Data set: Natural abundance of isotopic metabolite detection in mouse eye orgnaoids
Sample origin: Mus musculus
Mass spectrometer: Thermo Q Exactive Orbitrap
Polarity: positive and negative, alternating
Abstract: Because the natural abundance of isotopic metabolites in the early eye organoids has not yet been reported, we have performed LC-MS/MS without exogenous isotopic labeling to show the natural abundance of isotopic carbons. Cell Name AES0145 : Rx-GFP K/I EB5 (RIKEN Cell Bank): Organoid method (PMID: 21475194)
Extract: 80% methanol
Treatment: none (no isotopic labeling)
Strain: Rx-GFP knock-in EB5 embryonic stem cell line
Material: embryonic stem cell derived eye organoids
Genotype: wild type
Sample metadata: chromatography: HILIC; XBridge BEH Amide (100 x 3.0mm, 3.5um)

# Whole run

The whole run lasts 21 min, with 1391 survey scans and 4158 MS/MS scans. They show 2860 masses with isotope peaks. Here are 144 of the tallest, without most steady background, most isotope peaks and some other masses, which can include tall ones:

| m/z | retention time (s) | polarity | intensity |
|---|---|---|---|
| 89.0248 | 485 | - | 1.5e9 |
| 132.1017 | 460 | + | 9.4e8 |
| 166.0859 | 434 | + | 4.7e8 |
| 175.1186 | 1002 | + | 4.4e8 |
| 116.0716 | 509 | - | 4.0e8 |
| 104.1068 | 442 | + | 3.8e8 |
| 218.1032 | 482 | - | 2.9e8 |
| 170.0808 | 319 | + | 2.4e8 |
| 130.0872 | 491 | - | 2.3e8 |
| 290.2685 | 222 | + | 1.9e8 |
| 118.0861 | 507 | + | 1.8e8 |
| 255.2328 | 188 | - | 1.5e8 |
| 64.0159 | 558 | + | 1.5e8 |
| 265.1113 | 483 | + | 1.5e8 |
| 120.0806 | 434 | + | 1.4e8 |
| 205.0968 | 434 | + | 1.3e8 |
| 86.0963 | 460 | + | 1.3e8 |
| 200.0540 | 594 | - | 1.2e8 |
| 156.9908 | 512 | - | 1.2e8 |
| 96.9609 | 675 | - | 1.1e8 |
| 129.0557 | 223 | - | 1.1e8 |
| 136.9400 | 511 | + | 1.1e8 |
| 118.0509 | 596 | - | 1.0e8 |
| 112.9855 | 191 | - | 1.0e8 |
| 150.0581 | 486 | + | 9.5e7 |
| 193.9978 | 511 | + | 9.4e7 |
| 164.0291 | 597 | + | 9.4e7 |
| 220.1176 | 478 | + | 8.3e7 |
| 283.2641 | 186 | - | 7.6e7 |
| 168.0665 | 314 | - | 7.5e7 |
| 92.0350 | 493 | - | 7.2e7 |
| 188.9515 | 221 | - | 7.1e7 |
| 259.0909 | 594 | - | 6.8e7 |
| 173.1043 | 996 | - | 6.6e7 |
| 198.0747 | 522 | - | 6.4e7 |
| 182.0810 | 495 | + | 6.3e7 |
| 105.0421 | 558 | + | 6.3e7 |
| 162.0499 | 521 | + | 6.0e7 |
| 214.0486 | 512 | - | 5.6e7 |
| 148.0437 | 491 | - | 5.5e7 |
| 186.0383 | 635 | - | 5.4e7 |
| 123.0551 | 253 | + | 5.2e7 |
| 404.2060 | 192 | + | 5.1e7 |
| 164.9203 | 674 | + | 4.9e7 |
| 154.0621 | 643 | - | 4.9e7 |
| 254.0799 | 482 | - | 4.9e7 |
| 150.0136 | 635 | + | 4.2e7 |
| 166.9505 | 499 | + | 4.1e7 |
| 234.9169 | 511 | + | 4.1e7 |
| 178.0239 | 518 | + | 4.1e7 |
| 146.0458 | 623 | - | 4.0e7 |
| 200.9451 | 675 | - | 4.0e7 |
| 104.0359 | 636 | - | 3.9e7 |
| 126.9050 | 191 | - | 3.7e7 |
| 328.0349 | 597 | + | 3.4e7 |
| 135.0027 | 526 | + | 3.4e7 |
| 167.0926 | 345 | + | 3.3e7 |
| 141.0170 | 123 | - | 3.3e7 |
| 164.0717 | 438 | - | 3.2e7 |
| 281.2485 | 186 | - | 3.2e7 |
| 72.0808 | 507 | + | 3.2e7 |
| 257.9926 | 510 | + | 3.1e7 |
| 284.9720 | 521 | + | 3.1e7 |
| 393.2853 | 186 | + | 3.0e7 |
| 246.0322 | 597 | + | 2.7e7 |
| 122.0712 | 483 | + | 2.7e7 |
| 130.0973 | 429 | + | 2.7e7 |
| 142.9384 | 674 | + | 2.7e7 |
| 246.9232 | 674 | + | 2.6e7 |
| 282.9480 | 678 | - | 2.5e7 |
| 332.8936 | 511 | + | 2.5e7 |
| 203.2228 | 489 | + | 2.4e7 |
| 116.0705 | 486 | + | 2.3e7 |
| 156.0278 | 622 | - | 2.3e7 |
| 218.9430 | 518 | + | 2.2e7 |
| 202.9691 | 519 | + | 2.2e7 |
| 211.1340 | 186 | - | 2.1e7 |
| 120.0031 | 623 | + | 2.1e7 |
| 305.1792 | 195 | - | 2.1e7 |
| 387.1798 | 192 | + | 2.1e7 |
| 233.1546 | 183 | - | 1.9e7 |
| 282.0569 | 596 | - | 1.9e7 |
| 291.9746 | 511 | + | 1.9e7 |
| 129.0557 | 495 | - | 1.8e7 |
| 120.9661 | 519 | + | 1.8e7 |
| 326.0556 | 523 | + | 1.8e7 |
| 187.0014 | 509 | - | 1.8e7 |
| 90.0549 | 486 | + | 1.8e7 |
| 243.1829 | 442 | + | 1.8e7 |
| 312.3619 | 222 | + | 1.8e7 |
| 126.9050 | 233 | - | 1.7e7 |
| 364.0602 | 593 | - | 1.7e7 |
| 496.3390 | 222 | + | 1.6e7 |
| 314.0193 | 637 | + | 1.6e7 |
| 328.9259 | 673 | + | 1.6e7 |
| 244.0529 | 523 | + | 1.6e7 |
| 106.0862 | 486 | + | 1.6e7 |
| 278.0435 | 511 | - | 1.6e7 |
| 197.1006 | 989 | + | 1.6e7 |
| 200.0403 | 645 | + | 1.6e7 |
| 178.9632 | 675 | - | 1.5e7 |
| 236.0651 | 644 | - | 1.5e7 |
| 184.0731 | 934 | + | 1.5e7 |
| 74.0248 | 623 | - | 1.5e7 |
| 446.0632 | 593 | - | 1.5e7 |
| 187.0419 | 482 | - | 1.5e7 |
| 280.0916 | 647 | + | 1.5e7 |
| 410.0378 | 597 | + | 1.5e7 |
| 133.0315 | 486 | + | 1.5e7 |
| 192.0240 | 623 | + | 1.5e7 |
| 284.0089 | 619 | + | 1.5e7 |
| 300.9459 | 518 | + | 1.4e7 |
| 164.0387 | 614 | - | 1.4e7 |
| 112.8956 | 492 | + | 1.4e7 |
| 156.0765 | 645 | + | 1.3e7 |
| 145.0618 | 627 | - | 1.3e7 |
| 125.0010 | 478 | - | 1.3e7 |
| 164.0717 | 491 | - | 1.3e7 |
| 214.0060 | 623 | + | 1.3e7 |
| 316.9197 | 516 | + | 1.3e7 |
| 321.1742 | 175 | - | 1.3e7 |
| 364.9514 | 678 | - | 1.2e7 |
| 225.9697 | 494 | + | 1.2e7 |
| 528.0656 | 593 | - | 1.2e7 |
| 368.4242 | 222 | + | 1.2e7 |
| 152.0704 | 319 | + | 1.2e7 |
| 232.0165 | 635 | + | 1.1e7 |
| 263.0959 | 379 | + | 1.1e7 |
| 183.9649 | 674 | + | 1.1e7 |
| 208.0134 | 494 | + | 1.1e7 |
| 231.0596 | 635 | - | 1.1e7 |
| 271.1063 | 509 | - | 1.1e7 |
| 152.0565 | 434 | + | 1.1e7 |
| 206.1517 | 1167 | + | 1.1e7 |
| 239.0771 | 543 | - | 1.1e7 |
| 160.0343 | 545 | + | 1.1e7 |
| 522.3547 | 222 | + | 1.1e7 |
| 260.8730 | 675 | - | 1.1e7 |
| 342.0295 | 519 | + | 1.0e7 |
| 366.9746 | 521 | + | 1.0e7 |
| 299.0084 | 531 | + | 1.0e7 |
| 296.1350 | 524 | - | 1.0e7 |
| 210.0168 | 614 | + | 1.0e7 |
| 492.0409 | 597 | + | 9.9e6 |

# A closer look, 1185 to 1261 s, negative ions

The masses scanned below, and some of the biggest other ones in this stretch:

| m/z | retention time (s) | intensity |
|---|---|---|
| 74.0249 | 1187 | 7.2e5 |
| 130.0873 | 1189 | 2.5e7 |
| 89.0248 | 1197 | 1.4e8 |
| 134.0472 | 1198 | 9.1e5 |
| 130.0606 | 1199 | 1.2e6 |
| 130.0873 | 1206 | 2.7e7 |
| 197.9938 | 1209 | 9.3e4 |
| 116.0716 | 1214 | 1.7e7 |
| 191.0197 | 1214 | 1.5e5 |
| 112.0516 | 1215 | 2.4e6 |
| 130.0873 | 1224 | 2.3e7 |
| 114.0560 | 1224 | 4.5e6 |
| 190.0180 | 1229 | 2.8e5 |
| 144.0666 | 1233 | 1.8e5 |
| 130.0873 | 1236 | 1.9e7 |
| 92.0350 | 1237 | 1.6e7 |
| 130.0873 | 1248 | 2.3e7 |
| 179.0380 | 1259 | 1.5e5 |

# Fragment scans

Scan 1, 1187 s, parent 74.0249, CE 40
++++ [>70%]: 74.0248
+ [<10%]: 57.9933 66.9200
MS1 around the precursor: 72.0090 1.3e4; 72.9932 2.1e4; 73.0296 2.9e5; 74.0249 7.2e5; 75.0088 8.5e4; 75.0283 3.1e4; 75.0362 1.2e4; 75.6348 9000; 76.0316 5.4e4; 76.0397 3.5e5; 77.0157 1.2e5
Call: Tentative composition C2H4NO2-. Class: Carboxylic acids and derivatives.
Peaks:
- m/z 57.9933 CNO2- (loss of CH4)
- m/z 74.0248 C2H4NO2- precursor
Chance of each structure for C2H5NO2 [M-H]-:
- Acetohydroxamic acid, CC(=O)NO: 30%
- none of these: 70%

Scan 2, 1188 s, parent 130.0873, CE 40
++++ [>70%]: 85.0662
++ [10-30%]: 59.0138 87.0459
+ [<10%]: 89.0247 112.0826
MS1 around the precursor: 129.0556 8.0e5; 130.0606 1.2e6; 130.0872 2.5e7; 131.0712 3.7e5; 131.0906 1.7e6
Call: Ion formula C6H12NO2-; adduct and structure open.
Peaks:
- m/z 59.0138 C2H3O2- (loss of C4H9N)
- m/z 85.0662 C5H9O- (loss of CH3NO)
- m/z 87.0459 C4H7O2- (loss of C2H5N)

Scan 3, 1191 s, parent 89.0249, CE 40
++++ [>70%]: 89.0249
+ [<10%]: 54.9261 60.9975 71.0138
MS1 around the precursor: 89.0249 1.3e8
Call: Likely formula C3H6O3 ([M-H]-, ion C3H5O3-).

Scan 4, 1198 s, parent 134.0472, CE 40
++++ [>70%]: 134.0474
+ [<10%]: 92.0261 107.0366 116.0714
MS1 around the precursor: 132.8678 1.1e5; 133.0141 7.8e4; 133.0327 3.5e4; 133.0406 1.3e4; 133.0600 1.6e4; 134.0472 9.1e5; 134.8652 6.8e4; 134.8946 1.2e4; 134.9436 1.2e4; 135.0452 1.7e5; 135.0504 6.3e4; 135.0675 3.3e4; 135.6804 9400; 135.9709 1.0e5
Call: Ion formula C5H4N5-; adduct and structure open.
Peaks:
- m/z 92.0261 C4H2N3- (loss of CH2N2)
- m/z 107.0366 C4H3N4- (loss of HCN)
- m/z 134.0474 C5H4N5- precursor

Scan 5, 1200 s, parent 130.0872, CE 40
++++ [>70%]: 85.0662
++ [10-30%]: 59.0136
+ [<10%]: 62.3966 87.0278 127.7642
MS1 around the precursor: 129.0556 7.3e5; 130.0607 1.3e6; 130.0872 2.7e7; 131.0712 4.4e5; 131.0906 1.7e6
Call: Ion formula C6H12NO2-; adduct and structure open.
Peaks:
- m/z 59.0136 C2H3O2- (loss of C4H9N)
- m/z 85.0662 C5H9O- (loss of CH3NO)

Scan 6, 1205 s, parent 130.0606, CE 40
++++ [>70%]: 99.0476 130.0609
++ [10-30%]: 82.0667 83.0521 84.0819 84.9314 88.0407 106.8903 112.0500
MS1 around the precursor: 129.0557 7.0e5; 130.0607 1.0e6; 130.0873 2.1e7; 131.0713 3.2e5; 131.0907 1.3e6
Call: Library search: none. Formula: undetermined. Fragments with one fitting formula: 88.0407 C3H6NO2-. The spectrum may be mixed.

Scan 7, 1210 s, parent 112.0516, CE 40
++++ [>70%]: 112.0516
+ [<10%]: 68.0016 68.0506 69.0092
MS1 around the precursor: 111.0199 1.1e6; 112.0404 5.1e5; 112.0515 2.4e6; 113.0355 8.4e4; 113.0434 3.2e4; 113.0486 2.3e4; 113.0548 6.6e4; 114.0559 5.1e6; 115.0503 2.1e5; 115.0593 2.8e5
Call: Ion formula C4H6N3O-; adduct and structure open.
Peaks:
- m/z 68.0016 C2N2O-•
- m/z 69.0092 C2HN2O- (loss of C2H5N)
- m/z 112.0516 C4H6N3O- precursor

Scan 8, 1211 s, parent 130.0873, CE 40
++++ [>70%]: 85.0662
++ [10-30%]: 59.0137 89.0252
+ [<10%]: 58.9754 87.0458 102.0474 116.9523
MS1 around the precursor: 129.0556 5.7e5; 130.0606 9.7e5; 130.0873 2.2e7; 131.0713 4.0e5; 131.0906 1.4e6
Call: Ion formula C6H12NO2-; adduct and structure open.
Peaks:
- m/z 59.0137 C2H3O2- (loss of C4H9N)
- m/z 85.0662 C5H9O- (loss of CH3NO)
- m/z 87.0458 C4H7O2- (loss of C2H5N)

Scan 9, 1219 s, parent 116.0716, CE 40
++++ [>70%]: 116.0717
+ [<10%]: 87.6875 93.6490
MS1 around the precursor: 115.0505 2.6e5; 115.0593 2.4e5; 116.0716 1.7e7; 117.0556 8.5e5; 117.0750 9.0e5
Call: Tentative composition C5H10NO2-. This scan alone may not settle the call.

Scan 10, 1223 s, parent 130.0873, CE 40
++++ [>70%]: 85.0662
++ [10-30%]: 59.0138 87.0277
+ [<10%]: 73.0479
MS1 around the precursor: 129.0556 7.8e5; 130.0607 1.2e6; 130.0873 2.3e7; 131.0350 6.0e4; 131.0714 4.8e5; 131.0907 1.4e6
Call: Ion formula C6H12NO2-; adduct and structure open.
Peaks:
- m/z 59.0138 C2H3O2- (loss of C4H9N)
- m/z 85.0662 C5H9O- (loss of CH3NO)

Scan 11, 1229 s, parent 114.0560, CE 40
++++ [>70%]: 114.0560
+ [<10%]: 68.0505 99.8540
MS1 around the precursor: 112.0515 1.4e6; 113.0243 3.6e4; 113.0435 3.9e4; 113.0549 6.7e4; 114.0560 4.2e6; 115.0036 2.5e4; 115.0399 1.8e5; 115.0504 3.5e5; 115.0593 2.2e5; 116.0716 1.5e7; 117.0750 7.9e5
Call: Ion formula C5H8NO2-; adduct and structure open. This scan alone may not settle the call.
Peaks:
- m/z 68.0505 C4H6N- (loss of CH2O2)
- m/z 114.0560 C5H8NO2- precursor

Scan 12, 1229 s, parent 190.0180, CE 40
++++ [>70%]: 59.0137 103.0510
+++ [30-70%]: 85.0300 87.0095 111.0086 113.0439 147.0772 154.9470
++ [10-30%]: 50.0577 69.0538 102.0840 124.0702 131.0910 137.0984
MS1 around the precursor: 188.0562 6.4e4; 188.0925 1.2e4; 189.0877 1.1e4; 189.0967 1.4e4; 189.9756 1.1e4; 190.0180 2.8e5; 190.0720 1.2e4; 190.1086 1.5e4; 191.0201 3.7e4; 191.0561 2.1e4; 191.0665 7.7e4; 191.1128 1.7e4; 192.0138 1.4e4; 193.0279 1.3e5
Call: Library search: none. Formula: undetermined. Fragments with one fitting formula: 111.0086 C5H3O3-, 59.0137 C2H3O2-.

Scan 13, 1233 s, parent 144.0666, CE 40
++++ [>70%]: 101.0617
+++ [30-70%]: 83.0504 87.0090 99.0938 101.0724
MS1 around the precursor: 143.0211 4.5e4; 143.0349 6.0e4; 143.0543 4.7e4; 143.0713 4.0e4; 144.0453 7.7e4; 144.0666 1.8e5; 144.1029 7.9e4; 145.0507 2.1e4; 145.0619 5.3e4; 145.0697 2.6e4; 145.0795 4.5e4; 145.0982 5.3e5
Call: Likely formula C6H11NO3 ([M-H]-, ion C6H10NO3-). The spectrum may be mixed.
Peaks:
- m/z 83.0504 C5H7O- (loss of CH3NO2)
- m/z 87.0090 C3H3O3- (loss of C3H7N)
- m/z 101.0617 C5H9O2- (loss of HNCO)
Chance of each structure for C6H11NO3 [M-H]-:
- Allysine, NC(CCCC=O)C(=O)O: 7%
- CN1C(C(=O)O)C1(C)CO (in silico): 6%
- adipamic acid, NC(=O)CCCCC(=O)O: 4%
- none of these: 83%

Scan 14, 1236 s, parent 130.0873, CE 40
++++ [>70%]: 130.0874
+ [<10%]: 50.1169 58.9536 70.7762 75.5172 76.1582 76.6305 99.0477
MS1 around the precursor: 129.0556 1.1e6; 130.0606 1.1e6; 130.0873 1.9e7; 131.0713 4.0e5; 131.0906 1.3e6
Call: Ion formula C6H12NO2-; adduct and structure open. This scan alone may not settle the call.

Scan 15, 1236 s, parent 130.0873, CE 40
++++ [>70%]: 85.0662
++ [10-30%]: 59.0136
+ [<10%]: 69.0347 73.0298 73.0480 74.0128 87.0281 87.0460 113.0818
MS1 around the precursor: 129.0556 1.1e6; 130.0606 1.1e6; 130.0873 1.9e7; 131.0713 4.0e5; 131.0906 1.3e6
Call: Ion formula C6H12NO2-; adduct and structure open.
Peaks:
- m/z 59.0136 C2H3O2- (loss of C4H9N)
- m/z 69.0347 C4H5O- (loss of C2H7NO)
- m/z 73.0298 C3H5O2- (loss of C3H7N)
- m/z 85.0662 C5H9O- (loss of CH3NO)
- m/z 87.0460 C4H7O2- (loss of C2H5N)

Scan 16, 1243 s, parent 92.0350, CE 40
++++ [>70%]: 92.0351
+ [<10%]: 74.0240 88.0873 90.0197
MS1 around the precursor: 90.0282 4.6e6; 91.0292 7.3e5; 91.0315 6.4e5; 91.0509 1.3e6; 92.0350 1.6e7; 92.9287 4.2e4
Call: Tentative composition C2H6NO3-.
Peaks:
- m/z 74.0240 C2H4NO2- (loss of H2O)
- m/z 92.0351 C2H6NO3- precursor

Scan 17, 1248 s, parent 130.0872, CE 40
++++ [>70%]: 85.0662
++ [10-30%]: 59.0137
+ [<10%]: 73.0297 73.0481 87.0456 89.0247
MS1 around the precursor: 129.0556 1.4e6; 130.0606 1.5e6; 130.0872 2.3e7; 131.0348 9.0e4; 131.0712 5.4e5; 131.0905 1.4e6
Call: Ion formula C6H12NO2-; adduct and structure open.
Peaks:
- m/z 59.0137 C2H3O2- (loss of C4H9N)
- m/z 73.0297 C3H5O2- (loss of C3H7N)
- m/z 85.0662 C5H9O- (loss of CH3NO)
- m/z 87.0456 C4H7O2- (loss of C2H5N)

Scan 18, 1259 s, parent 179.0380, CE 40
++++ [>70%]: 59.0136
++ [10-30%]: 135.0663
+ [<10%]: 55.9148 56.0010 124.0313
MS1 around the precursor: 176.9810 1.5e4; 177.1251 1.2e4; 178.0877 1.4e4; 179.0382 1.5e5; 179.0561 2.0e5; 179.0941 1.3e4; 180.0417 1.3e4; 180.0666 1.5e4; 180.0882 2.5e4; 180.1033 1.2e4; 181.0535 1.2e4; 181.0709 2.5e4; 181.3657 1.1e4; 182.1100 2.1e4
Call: Tentative composition C6H11O4S-. The spectrum may be mixed.
Peaks:
- m/z 59.0136 C2H3O2-
- m/z 135.0663 C5H11O4- (loss of CS)

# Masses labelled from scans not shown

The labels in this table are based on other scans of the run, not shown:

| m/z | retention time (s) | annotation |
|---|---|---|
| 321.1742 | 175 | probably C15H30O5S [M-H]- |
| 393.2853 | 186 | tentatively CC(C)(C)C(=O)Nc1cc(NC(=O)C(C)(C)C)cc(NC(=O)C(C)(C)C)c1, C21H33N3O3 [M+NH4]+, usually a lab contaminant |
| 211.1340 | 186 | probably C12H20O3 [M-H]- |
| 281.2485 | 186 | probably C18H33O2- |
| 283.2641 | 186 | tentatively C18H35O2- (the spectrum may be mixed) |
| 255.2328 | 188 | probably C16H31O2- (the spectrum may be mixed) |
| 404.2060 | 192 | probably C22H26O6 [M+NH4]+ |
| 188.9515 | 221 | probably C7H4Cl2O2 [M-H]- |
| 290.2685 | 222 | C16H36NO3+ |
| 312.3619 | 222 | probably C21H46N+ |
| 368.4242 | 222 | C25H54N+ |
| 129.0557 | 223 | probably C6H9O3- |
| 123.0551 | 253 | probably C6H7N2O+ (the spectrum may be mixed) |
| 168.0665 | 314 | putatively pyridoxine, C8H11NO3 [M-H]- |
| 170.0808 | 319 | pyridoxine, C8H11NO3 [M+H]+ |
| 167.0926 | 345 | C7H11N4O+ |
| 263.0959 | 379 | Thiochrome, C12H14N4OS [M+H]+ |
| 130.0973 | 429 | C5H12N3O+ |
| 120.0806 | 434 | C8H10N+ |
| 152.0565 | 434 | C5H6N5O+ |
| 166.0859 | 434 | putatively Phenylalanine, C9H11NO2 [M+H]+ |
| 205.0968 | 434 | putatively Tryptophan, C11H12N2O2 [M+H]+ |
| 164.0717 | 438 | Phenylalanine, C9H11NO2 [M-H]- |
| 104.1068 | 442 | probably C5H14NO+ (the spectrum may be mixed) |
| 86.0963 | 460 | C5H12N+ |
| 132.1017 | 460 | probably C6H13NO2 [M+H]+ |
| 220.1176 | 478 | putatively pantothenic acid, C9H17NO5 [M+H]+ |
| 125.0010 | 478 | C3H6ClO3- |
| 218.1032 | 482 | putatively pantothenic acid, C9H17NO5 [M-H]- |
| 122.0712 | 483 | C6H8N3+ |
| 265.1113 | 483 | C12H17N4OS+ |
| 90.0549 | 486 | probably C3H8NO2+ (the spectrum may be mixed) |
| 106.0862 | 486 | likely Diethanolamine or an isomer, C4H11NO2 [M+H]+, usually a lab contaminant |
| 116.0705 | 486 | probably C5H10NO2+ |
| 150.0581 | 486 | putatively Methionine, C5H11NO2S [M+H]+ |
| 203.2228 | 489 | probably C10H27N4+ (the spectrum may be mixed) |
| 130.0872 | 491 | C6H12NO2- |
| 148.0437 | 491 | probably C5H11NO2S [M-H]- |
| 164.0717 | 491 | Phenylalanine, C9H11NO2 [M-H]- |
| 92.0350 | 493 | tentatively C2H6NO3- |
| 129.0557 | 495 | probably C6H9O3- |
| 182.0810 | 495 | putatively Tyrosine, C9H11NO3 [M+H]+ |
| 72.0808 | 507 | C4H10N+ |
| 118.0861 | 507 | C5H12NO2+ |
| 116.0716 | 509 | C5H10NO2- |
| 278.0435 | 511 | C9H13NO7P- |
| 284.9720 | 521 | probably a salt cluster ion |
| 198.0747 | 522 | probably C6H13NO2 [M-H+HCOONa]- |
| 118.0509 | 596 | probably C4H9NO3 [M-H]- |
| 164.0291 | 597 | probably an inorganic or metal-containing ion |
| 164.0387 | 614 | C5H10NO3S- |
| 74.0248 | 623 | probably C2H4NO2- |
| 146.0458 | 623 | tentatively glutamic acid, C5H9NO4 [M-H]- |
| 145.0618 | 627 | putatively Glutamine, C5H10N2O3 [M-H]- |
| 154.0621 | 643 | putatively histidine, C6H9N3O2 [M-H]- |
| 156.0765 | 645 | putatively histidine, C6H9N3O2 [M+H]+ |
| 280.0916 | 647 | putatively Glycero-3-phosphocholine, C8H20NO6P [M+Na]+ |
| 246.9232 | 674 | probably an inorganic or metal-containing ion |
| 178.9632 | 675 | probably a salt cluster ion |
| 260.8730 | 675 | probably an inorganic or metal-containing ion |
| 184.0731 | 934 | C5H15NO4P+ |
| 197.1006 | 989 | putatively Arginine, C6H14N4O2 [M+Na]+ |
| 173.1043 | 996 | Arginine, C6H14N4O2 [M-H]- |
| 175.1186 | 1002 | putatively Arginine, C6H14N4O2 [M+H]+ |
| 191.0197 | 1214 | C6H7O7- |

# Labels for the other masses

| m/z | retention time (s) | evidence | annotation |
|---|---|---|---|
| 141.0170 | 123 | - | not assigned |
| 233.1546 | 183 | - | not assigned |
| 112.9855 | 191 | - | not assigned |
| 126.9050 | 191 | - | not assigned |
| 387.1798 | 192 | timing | probably [M+H]+ of the molecule that gives 404.2060 (C22H26O6) |
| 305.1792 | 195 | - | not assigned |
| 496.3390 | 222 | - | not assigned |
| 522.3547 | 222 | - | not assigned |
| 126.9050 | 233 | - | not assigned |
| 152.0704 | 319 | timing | probably [M+H-H2O]+ of the molecule that gives 170.0808 (pyridoxine) |
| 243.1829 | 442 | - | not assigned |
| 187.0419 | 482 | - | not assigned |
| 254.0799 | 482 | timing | probably [M+Cl]- of the molecule that gives 218.1032 (putatively pantothenic acid) |
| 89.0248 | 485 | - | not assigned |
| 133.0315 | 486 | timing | probably [M+H-NH3]+ of the molecule that gives 150.0581 (putatively Methionine) |
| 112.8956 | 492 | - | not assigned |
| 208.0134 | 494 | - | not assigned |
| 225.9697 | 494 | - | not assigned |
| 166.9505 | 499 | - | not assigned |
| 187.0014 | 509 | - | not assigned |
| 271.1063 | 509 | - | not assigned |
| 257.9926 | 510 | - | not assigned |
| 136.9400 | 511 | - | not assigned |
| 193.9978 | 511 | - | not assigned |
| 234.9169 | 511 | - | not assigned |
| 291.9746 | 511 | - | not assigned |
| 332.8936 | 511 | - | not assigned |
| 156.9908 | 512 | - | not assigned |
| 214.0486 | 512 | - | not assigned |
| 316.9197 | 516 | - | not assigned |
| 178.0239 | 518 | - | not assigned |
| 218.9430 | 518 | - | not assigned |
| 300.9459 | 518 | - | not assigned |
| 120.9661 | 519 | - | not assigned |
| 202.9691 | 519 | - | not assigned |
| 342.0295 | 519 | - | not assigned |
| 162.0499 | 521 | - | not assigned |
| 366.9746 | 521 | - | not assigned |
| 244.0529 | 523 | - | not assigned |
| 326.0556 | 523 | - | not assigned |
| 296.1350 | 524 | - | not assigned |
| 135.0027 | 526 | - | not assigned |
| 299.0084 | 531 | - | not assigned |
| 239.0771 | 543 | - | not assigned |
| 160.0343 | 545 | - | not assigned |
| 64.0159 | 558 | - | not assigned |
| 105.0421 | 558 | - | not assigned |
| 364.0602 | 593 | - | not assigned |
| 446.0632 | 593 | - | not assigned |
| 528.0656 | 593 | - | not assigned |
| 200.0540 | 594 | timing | probably [M-H+CH3COONa]- of the molecule that gives 118.0509 (C4H9NO3) |
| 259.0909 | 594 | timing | probably [2M+Na-2H]- of the molecule that gives 118.0509 (C4H9NO3) |
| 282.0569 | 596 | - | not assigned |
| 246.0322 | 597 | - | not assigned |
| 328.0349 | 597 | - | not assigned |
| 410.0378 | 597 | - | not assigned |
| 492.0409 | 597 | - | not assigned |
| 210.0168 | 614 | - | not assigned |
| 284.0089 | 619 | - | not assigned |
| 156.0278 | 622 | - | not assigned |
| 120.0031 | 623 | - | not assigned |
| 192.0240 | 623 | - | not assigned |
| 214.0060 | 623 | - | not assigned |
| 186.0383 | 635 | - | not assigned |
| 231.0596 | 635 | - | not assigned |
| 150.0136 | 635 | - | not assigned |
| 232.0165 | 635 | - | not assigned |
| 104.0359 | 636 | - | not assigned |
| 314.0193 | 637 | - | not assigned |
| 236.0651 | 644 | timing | probably [M-H+CH3COONa]- of the molecule that gives 154.0621 (putatively histidine) |
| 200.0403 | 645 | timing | probably [M+2Na-H]+ of the molecule that gives 156.0765 (putatively histidine) |
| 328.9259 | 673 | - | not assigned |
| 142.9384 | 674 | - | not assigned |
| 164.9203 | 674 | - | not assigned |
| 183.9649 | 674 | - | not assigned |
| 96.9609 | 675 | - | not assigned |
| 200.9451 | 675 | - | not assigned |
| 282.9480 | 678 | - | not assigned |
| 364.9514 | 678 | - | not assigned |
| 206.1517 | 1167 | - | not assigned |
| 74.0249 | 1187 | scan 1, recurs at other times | tentatively C2H4NO2- (perhaps background, or a peak's tail) |
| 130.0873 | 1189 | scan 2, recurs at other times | C6H12NO2- (perhaps background, or a peak's tail) |
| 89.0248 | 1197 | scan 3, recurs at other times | probably C3H6O3 [M-H]- (perhaps background, or a peak's tail) |
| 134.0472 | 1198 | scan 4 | C5H4N5- |
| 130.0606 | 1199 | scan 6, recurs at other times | not assigned (perhaps background, or a peak's tail) |
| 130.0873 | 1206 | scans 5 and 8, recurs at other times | C6H12NO2- (perhaps background, or a peak's tail) |
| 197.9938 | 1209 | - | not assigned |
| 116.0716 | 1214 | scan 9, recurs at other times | tentatively C5H10NO2- (perhaps background, or a peak's tail) |
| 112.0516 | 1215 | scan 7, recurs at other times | C4H6N3O- (perhaps background, or a peak's tail) |
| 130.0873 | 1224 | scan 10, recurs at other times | C6H12NO2- (perhaps background, or a peak's tail) |
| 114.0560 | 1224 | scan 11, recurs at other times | probably C5H8NO2- (perhaps background, or a peak's tail) |
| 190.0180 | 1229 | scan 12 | not assigned |
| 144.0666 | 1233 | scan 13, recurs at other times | probably C6H11NO3 [M-H]- (the spectrum may be mixed) (perhaps background, or a peak's tail) |
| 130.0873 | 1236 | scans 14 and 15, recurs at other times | probably C6H12NO2- (perhaps background, or a peak's tail) |
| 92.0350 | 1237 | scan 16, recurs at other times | tentatively C2H6NO3- (perhaps background, or a peak's tail) |
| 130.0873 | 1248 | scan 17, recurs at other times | C6H12NO2- (perhaps background, or a peak's tail) |
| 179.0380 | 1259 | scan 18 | tentatively C6H11O4S- (the spectrum may be mixed) |

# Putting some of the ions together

- At 192 s, 2 masses probably come from one molecule, C22H26O6: 404.2060 [M+NH4]+ and 387.1798 [M+H]+.
- At 319 s, 2 masses probably come from one molecule, pyridoxine (C8H11NO3): 170.0808 [M+H]+ and 152.0704 [M+H-H2O]+.
- At 482 s, 2 masses probably come from one molecule, putatively pantothenic acid (C9H17NO5): 218.1032 [M-H]- and 254.0799 [M+Cl]-.
- At 486 s, 2 masses probably come from one molecule, putatively Methionine (C5H11NO2S): 150.0581 [M+H]+ and 133.0315 [M+H-NH3]+.
- At 596 s, 3 masses probably come from one molecule, C4H9NO3: 118.0509 [M-H]-, 200.0540 [M-H+CH3COONa]- and 259.0909 [2M+Na-2H]-.
- At 643 s, 2 masses probably come from one molecule, putatively histidine (C6H9N3O2): 154.0621 [M-H]- and 236.0651 [M-H+CH3COONa]-.
- At 645 s, 2 masses probably come from one molecule, putatively histidine (C6H9N3O2): 156.0765 [M+H]+ and 200.0403 [M+2Na-H]+.